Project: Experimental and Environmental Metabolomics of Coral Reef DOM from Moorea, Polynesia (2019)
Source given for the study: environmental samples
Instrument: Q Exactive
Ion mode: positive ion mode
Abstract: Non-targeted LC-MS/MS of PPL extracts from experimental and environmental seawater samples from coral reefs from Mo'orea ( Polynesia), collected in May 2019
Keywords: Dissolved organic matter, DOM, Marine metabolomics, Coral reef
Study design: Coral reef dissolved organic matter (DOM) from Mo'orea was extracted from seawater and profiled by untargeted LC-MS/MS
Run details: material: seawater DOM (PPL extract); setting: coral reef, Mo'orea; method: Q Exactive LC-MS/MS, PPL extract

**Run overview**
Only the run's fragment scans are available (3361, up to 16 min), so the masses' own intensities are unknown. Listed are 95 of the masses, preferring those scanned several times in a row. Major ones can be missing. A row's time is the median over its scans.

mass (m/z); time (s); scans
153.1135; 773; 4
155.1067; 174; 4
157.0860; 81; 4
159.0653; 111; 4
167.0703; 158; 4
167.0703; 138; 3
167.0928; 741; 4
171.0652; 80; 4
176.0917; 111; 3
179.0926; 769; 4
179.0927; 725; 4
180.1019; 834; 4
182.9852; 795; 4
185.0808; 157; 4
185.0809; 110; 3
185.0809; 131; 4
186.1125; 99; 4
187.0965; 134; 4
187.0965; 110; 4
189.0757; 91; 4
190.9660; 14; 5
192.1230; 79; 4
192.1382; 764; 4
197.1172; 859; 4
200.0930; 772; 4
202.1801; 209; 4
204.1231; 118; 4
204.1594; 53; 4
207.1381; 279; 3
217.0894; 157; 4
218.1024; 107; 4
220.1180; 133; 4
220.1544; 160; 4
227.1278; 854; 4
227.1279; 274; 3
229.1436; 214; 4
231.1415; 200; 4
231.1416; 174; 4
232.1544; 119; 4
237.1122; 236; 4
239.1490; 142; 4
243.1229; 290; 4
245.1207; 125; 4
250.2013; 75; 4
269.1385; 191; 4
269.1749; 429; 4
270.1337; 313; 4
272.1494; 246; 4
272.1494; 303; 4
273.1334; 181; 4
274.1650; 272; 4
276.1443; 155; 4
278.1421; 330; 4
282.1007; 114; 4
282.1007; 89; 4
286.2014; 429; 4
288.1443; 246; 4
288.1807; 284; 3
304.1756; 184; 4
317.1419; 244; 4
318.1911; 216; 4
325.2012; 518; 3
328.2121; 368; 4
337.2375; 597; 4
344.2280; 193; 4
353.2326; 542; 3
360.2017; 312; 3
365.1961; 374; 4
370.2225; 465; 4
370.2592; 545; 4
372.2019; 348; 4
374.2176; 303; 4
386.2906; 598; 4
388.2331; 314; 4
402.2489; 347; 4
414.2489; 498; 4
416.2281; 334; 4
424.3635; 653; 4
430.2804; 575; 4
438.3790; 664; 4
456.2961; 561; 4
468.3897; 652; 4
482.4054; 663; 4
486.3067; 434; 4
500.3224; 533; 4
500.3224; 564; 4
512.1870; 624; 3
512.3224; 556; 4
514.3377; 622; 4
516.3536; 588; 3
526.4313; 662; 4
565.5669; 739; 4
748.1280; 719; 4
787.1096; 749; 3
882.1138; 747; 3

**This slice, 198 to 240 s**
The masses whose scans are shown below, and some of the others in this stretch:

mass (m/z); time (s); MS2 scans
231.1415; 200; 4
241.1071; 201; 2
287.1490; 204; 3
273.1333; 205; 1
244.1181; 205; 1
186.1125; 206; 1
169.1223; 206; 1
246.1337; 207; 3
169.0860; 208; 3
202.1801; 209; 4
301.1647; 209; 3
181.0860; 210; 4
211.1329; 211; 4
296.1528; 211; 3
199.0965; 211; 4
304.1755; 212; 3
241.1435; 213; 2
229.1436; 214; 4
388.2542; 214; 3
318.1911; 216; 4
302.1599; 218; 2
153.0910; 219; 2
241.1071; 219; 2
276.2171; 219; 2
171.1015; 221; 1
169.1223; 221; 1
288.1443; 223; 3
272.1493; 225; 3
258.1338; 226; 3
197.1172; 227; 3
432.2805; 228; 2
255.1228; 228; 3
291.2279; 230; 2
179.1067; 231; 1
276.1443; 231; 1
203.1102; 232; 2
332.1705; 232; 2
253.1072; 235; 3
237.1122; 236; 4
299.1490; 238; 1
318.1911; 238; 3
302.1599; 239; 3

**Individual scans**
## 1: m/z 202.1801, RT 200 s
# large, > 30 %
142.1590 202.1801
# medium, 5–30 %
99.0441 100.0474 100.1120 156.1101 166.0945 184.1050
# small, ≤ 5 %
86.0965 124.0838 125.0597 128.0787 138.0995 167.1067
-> Likely formula C11H23NO2 ([M+H]+, ion C11H24NO2+).
Fragment ions: 86.0965 C5H12N+; 99.0441 C5H7O2+; 100.1120 C6H14N+; 142.1590 C9H20N+ loss of C2H4O2; 202.1801 C11H24NO2+ precursor

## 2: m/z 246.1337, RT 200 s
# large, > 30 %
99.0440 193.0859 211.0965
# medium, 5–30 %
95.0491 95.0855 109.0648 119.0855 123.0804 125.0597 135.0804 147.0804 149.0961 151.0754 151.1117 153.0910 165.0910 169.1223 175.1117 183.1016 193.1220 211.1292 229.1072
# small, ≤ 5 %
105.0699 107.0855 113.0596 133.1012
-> Likely formula C11H16O5 ([M+NH4]+, ion C11H20NO5+).
Fragment ions: 95.0491 C6H7O+; 95.0855 C7H11+; 99.0440 C5H7O2+; 105.0699 C8H9+; 107.0855 C8H11+; 109.0648 C7H9O+; 113.0596 C6H9O2+; 119.0855 C9H11+; 147.0804 C10H11O+; 151.0754 C9H11O2+; 151.1117 C10H15O+ loss of CH5NO4; 169.1223 C10H17O2+ loss of CH3NO3; 183.1016 C10H15O3+ loss of CH5NO2; 193.0859 C11H13O3+ loss of 2 H2O + NH3; 211.0965 C11H15O4+ loss of H2O + NH3; 229.1072 C11H17O5+ loss of NH3

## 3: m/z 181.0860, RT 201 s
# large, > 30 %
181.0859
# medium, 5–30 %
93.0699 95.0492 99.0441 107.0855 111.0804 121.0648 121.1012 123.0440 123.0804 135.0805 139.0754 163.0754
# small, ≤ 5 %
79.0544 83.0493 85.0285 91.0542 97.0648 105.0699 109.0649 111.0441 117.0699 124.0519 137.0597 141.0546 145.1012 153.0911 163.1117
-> Composition C10H13O3+; not identified further.
Fragment ions: 79.0544 C6H7+; 83.0493 C5H7O+ loss of C5H6O2; 85.0285 C4H5O2+ loss of C6H8O; 91.0542 C7H7+ loss of C3H6O3; 93.0699 C7H9+ loss of C3H4O3; 95.0492 C6H7O+ loss of C4H6O2; 97.0648 C6H9O+ loss of C4H4O2; 99.0441 C5H7O2+ loss of C5H6O; 105.0699 C8H9+ loss of C2H4O3; 107.0855 C8H11+ loss of C2H2O3; 109.0649 C7H9O+ loss of C3H4O2; 111.0441 C6H7O2+ loss of C4H6O; 111.0804 C7H11O+ loss of C3H2O2; 117.0699 C9H9+ loss of CH2O2 + H2O; 123.0440 C7H7O2+ loss of C3H6O; 124.0519 C7H8O2+•; 137.0597 C8H9O2+ loss of C2H4O; 141.0546 C7H9O3+ loss of C3H4; 163.0754 C10H11O2+ loss of H2O; 181.0859 C10H13O3+ precursor

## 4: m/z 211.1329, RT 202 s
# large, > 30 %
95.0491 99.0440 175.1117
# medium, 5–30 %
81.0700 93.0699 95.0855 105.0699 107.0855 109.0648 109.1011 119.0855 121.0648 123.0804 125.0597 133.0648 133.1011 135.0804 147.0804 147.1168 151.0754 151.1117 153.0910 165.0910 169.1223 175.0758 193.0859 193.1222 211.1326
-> Composition C12H19O3+; not identified further.
Fragment ions: 81.0700 C6H9+; 93.0699 C7H9+; 95.0491 C6H7O+; 95.0855 C7H11+; 99.0440 C5H7O2+; 105.0699 C8H9+; 107.0855 C8H11+; 109.0648 C7H9O+; 109.1011 C8H13+; 119.0855 C9H11+ loss of C3H8O3; 133.0648 C9H9O+; 147.0804 C10H11O+; 147.1168 C11H15+ loss of CH2O2 + H2O; 151.0754 C9H11O2+ loss of C3H8O; 151.1117 C10H15O+ loss of C2H4O2; 169.1223 C10H17O2+ loss of C2H2O; 175.1117 C12H15O+ loss of 2 H2O; 193.1222 C12H17O2+ loss of H2O; 211.1326 C12H19O3+ precursor

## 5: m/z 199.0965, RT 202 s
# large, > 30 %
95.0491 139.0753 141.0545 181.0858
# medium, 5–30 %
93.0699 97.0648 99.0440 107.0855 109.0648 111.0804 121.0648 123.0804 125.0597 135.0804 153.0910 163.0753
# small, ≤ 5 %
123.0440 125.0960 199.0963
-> Composition C10H15O4+; not identified further.
Fragment ions: 93.0699 C7H9+; 95.0491 C6H7O+; 97.0648 C6H9O+; 99.0440 C5H7O2+; 107.0855 C8H11+ loss of C2H4O4; 109.0648 C7H9O+ loss of C3H6O3; 111.0804 C7H11O+ loss of C3H4O3; 123.0440 C7H7O2+ loss of C3H8O2; 141.0545 C7H9O3+ loss of C3H6O; 163.0753 C10H11O2+ loss of 2 H2O; 181.0858 C10H13O3+ loss of H2O; 199.0963 C10H15O4+ precursor

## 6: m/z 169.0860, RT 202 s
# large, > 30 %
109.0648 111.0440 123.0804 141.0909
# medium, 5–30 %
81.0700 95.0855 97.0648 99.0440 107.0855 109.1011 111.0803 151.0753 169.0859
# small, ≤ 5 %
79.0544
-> Composition C9H13O3+; not identified further.
Fragment ions: 79.0544 C6H7+ loss of C3H6O3; 81.0700 C6H9+ loss of C3H4O3; 95.0855 C7H11+ loss of C2H2O3; 97.0648 C6H9O+ loss of C3H4O2; 99.0440 C5H7O2+ loss of C4H6O; 107.0855 C8H11+ loss of CH2O3; 109.0648 C7H9O+ loss of C2H4O2; 111.0440 C6H7O2+ loss of C3H6O; 111.0803 C7H11O+ loss of C2H2O2; 141.0909 C8H13O2+ loss of CO; 151.0753 C9H11O2+ loss of H2O; 169.0859 C9H13O3+ precursor

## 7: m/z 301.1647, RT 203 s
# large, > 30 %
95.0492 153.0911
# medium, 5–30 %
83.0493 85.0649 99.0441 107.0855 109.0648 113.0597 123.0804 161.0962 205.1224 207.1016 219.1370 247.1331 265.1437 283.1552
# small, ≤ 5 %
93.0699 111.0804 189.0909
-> Composition C15H25O6+; not identified further.
Fragment ions: 83.0493 C5H7O+; 85.0649 C5H9O+; 93.0699 C7H9+; 95.0492 C6H7O+; 99.0441 C5H7O2+; 107.0855 C8H11+; 109.0648 C7H9O+; 111.0804 C7H11O+; 113.0597 C6H9O2+; 161.0962 C11H13O+; 189.0909 C12H13O2+; 205.1224 C13H17O2+; 207.1016 C12H15O3+; 247.1331 C15H19O3+ loss of 3 H2O; 265.1437 C15H21O4+ loss of 2 H2O; 283.1552 C15H23O5+ loss of H2O

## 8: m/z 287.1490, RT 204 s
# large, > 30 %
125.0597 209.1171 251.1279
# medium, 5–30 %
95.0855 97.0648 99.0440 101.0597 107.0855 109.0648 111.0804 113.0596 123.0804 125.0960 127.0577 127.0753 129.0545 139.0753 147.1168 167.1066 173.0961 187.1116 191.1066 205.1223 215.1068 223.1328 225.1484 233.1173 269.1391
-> Composition C14H23O6+; not identified further.
Fragment ions: 95.0855 C7H11+; 97.0648 C6H9O+; 99.0440 C5H7O2+; 101.0597 C5H9O2+; 107.0855 C8H11+; 109.0648 C7H9O+; 111.0804 C7H11O+; 113.0596 C6H9O2+; 129.0545 C6H9O3+; 147.1168 C11H15+; 173.0961 C12H13O+; 187.1116 C13H15O+; 191.1066 C12H15O2+; 205.1223 C13H17O2+; 209.1171 C12H17O3+ loss of C2H6O3; 215.1068 C14H15O2+; 223.1328 C13H19O3+ loss of CH2O2 + H2O; 225.1484 C13H21O3+ loss of CH2O3; 233.1173 C14H17O3+ loss of 3 H2O; 251.1279 C14H19O4+ loss of 2 H2O; 269.1391 C14H21O5+ loss of H2O

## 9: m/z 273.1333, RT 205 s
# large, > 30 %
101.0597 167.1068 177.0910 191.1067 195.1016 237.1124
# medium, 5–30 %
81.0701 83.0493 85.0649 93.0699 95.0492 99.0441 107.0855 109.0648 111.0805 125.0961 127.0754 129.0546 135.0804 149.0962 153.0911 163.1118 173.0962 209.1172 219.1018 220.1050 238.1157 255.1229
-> Composition C13H21O6+; not identified further.
Fragment ions: 81.0701 C6H9+; 83.0493 C5H7O+; 85.0649 C5H9O+; 93.0699 C7H9+; 95.0492 C6H7O+; 99.0441 C5H7O2+; 101.0597 C5H9O2+; 107.0855 C8H11+; 109.0648 C7H9O+; 111.0805 C7H11O+; 129.0546 C6H9O3+; 163.1118 C11H15O+; 173.0962 C12H13O+; 177.0910 C11H13O2+; 191.1067 C12H15O2+; 195.1016 C11H15O3+ loss of C2H6O3; 209.1172 C12H17O3+ loss of CH2O2 + H2O; 219.1018 C13H15O3+ loss of 3 H2O; 237.1124 C13H17O4+ loss of 2 H2O; 255.1229 C13H19O5+ loss of H2O

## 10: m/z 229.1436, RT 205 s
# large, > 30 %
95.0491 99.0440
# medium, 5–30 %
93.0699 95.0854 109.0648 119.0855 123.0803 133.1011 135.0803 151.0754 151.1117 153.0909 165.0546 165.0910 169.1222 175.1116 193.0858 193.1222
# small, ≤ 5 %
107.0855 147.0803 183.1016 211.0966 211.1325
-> Likely formula C12H20O4 ([M+H]+, ion C12H21O4+).
Fragment ions: 93.0699 C7H9+; 95.0491 C6H7O+; 95.0854 C7H11+; 99.0440 C5H7O2+; 107.0855 C8H11+; 109.0648 C7H9O+; 119.0855 C9H11+; 147.0803 C10H11O+; 151.0754 C9H11O2+; 151.1117 C10H15O+ loss of C2H6O3; 169.1222 C10H17O2+ loss of C2H4O2; 175.1116 C12H15O+ loss of 3 H2O; 183.1016 C10H15O3+ loss of C2H6O; 193.1222 C12H17O2+ loss of 2 H2O; 211.1325 C12H19O3+ loss of H2O

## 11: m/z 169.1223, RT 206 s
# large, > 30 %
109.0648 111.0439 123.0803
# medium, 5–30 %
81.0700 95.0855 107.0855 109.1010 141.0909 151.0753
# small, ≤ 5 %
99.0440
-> Likely formula C10H16O2 ([M+H]+, ion C10H17O2+).
Fragment ions: 81.0700 C6H9+ loss of C4H8O2; 95.0855 C7H11+ loss of C3H6O2; 99.0440 C5H7O2+ loss of C5H10; 107.0855 C8H11+ loss of C2H6O2; 109.0648 C7H9O+ loss of C3H8O; 109.1010 C8H13+ loss of C2H4O2; 111.0439 C6H7O2+ loss of C4H10; 141.0909 C8H13O2+ loss of C2H4
Chance of each structure for C10H16O2 [M+H]+: diosphenol, CC1=C(O)C(=O)C(C(C)C)CC1 (0.05); Geranic acid, CC(C)=CCCC(C)=CC(=O)O (0.05); Massoia lactone, CCCCCC1CC=CC(=O)O1 (0.04); something else (0.86)

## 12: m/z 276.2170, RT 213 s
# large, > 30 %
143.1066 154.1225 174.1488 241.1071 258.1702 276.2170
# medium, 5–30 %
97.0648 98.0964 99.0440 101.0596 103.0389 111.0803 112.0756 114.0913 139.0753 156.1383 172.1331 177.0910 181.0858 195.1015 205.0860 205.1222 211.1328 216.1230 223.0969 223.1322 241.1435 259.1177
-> Best ion formula, uncertain: C14H30NO4+. A better scan would help confirm this.

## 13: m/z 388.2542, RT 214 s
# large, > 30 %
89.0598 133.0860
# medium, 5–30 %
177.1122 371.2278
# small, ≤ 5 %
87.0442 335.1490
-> Likely Octaethylene glycol, OCCOCCOCCOCCOCCOCCOCCOCCO (C16H34O9, [M+NH4]+). Likely class: Organooxygen compounds.
Fragment ions: 87.0442 C4H7O2+; 89.0598 C4H9O2+; 177.1122 C8H17O4+; 371.2278 C16H35O9+ loss of NH3
Chance of each structure for C16H34O9 [M+NH4]+: Octaethylene glycol, OCCOCCOCCOCCOCCOCCOCCOCCO (0.89); something else (0.11)

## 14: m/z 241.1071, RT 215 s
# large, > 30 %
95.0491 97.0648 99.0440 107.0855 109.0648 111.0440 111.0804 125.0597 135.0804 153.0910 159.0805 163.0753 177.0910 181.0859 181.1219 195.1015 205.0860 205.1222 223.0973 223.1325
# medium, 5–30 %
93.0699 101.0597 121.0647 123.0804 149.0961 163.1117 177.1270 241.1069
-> Likely formula C12H16O5 ([M+H]+, ion C12H17O5+).
Fragment ions: 93.0699 C7H9+; 95.0491 C6H7O+; 97.0648 C6H9O+; 99.0440 C5H7O2+; 101.0597 C5H9O2+; 107.0855 C8H11+; 109.0648 C7H9O+; 111.0440 C6H7O2+; 111.0804 C7H11O+; 159.0805 C11H11O+; 163.0753 C10H11O2+ loss of C2H6O3; 163.1117 C11H15O+ loss of CH2O4; 177.0910 C11H13O2+ loss of CH2O2 + H2O; 181.0859 C10H13O3+ loss of C2H4O2; 195.1015 C11H15O3+ loss of CH2O2; 205.0860 C12H13O3+ loss of 2 H2O; 223.0973 C12H15O4+ loss of H2O; 241.1069 C12H17O5+ precursor

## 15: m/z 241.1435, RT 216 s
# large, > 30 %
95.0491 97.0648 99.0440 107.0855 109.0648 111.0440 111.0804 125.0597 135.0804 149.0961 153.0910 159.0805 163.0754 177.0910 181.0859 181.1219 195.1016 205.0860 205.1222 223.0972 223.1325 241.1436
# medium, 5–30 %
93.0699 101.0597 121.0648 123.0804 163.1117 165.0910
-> Composition C13H21O4+; not identified further. A better scan would help confirm this.
Fragment ions: 93.0699 C7H9+; 95.0491 C6H7O+; 97.0648 C6H9O+; 99.0440 C5H7O2+; 101.0597 C5H9O2+; 107.0855 C8H11+; 109.0648 C7H9O+; 111.0440 C6H7O2+; 111.0804 C7H11O+; 159.0805 C11H11O+; 163.0754 C10H11O2+; 163.1117 C11H15O+ loss of C2H6O3; 177.0910 C11H13O2+; 181.0859 C10H13O3+ loss of C3H8O; 181.1219 C11H17O2+ loss of C2H4O2; 195.1016 C11H15O3+ loss of C2H6O; 205.1222 C13H17O2+ loss of 2 H2O; 223.1325 C13H19O3+ loss of H2O; 241.1436 C13H21O4+ precursor

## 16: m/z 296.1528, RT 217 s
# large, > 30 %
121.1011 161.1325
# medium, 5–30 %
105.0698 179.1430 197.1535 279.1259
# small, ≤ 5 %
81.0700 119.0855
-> Best ion formula, uncertain: C12H26NO5S+.
Fragment ions: 81.0700 C6H9+; 105.0698 C8H9+; 119.0855 C9H11+; 161.1325 C12H17+; 197.1535 C12H21O2+; 279.1259 C12H23O5S+ loss of NH3

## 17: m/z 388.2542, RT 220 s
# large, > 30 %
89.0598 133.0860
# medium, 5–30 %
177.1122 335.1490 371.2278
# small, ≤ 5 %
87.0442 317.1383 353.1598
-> Likely Octaethylene glycol, OCCOCCOCCOCCOCCOCCOCCOCCO (C16H34O9, [M+NH4]+). Likely class: Organooxygen compounds.
Fragment ions: 87.0442 C4H7O2+; 89.0598 C4H9O2+; 177.1122 C8H17O4+; 371.2278 C16H35O9+ loss of NH3
Chance of each structure for C16H34O9 [M+NH4]+: Octaethylene glycol, OCCOCCOCCOCCOCCOCCOCCOCCO (0.88); something else (0.12)

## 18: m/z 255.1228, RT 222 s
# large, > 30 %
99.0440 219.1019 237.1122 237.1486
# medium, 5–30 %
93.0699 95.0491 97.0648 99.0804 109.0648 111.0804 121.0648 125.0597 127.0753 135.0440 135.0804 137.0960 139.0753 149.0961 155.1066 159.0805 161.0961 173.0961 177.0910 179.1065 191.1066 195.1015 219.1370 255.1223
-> Likely formula C13H18O5 ([M+H]+, ion C13H19O5+).
Fragment ions: 93.0699 C7H9+; 95.0491 C6H7O+; 97.0648 C6H9O+; 99.0440 C5H7O2+; 99.0804 C6H11O+; 109.0648 C7H9O+; 111.0804 C7H11O+; 135.0440 C8H7O2+; 155.1066 C9H15O2+; 159.0805 C11H11O+; 161.0961 C11H13O+ loss of C2H6O4; 173.0961 C12H13O+; 177.0910 C11H13O2+ loss of C2H6O3; 179.1065 C11H15O2+ loss of C2H4O3; 191.1066 C12H15O2+ loss of CH2O2 + H2O; 195.1015 C11H15O3+ loss of C2H4O2; 219.1019 C13H15O3+ loss of 2 H2O; 237.1122 C13H17O4+ loss of H2O; 255.1223 C13H19O5+ precursor

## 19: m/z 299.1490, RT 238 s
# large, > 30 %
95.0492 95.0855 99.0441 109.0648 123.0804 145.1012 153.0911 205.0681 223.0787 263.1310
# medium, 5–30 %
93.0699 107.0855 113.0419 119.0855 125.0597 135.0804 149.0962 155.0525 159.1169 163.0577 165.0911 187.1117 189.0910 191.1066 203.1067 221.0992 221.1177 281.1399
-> Likely formula C15H22O6 ([M+H]+, ion C15H23O6+).
Fragment ions: 93.0699 C7H9+; 95.0492 C6H7O+; 95.0855 C7H11+; 99.0441 C5H7O2+; 107.0855 C8H11+; 109.0648 C7H9O+; 119.0855 C9H11+; 159.1169 C12H15+; 187.1117 C13H15O+; 189.0910 C12H13O2+; 191.1066 C12H15O2+; 203.1067 C13H15O2+; 221.1177 C13H17O3+ loss of C2H6O3

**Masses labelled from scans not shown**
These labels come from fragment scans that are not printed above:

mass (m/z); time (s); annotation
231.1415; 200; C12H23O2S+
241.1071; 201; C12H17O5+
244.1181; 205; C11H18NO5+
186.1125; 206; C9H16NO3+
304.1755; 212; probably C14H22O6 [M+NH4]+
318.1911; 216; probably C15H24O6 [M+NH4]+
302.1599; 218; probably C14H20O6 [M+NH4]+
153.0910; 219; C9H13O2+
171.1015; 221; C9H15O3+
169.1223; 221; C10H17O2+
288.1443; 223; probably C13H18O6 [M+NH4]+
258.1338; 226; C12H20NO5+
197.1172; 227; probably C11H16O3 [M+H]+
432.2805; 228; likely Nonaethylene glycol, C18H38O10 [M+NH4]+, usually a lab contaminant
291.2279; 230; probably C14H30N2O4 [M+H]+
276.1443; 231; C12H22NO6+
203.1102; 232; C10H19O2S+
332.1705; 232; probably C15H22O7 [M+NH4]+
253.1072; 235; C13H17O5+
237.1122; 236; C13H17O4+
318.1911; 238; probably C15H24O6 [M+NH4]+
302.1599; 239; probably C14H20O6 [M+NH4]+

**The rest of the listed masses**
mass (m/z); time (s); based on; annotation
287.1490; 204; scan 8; C14H23O6+
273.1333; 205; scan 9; C13H21O6+
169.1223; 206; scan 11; probably C10H16O2 [M+H]+
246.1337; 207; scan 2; probably C11H16O5 [M+NH4]+
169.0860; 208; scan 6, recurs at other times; C9H13O3+ (perhaps background, or a peak's tail)
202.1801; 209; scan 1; probably C11H23NO2 [M+H]+
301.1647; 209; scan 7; C15H25O6+
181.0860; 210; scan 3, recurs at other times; C10H13O3+ (perhaps background, or a peak's tail)
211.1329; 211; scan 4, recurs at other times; C12H19O3+ (perhaps background, or a peak's tail)
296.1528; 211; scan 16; tentatively C12H26NO5S+
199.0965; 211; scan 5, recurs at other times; C10H15O4+ (perhaps background, or a peak's tail)
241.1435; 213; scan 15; probably C13H21O4+
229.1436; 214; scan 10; probably C12H20O4 [M+H]+
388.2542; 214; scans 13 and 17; likely Octaethylene glycol, C16H34O9 [M+NH4]+, usually a lab contaminant
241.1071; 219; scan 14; probably C12H16O5 [M+H]+
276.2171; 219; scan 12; tentatively C14H30NO4+
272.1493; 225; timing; probably [M+NH4]+ of the molecule that gives 255.1228 (C13H18O5)
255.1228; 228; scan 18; probably C13H18O5 [M+H]+
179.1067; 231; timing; probably [M+H-H2O]+ of the molecule that gives 197.1172 (C11H16O3)
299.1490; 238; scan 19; probably C15H22O6 [M+H]+

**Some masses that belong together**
- At 227 s, 2 masses probably come from one molecule, C11H16O3: 197.1172 [M+H]+ and 179.1067 [M+H-H2O]+.
- At 228 s, 2 masses probably come from one molecule, C13H18O5: 255.1228 [M+H]+ and 272.1493 [M+NH4]+.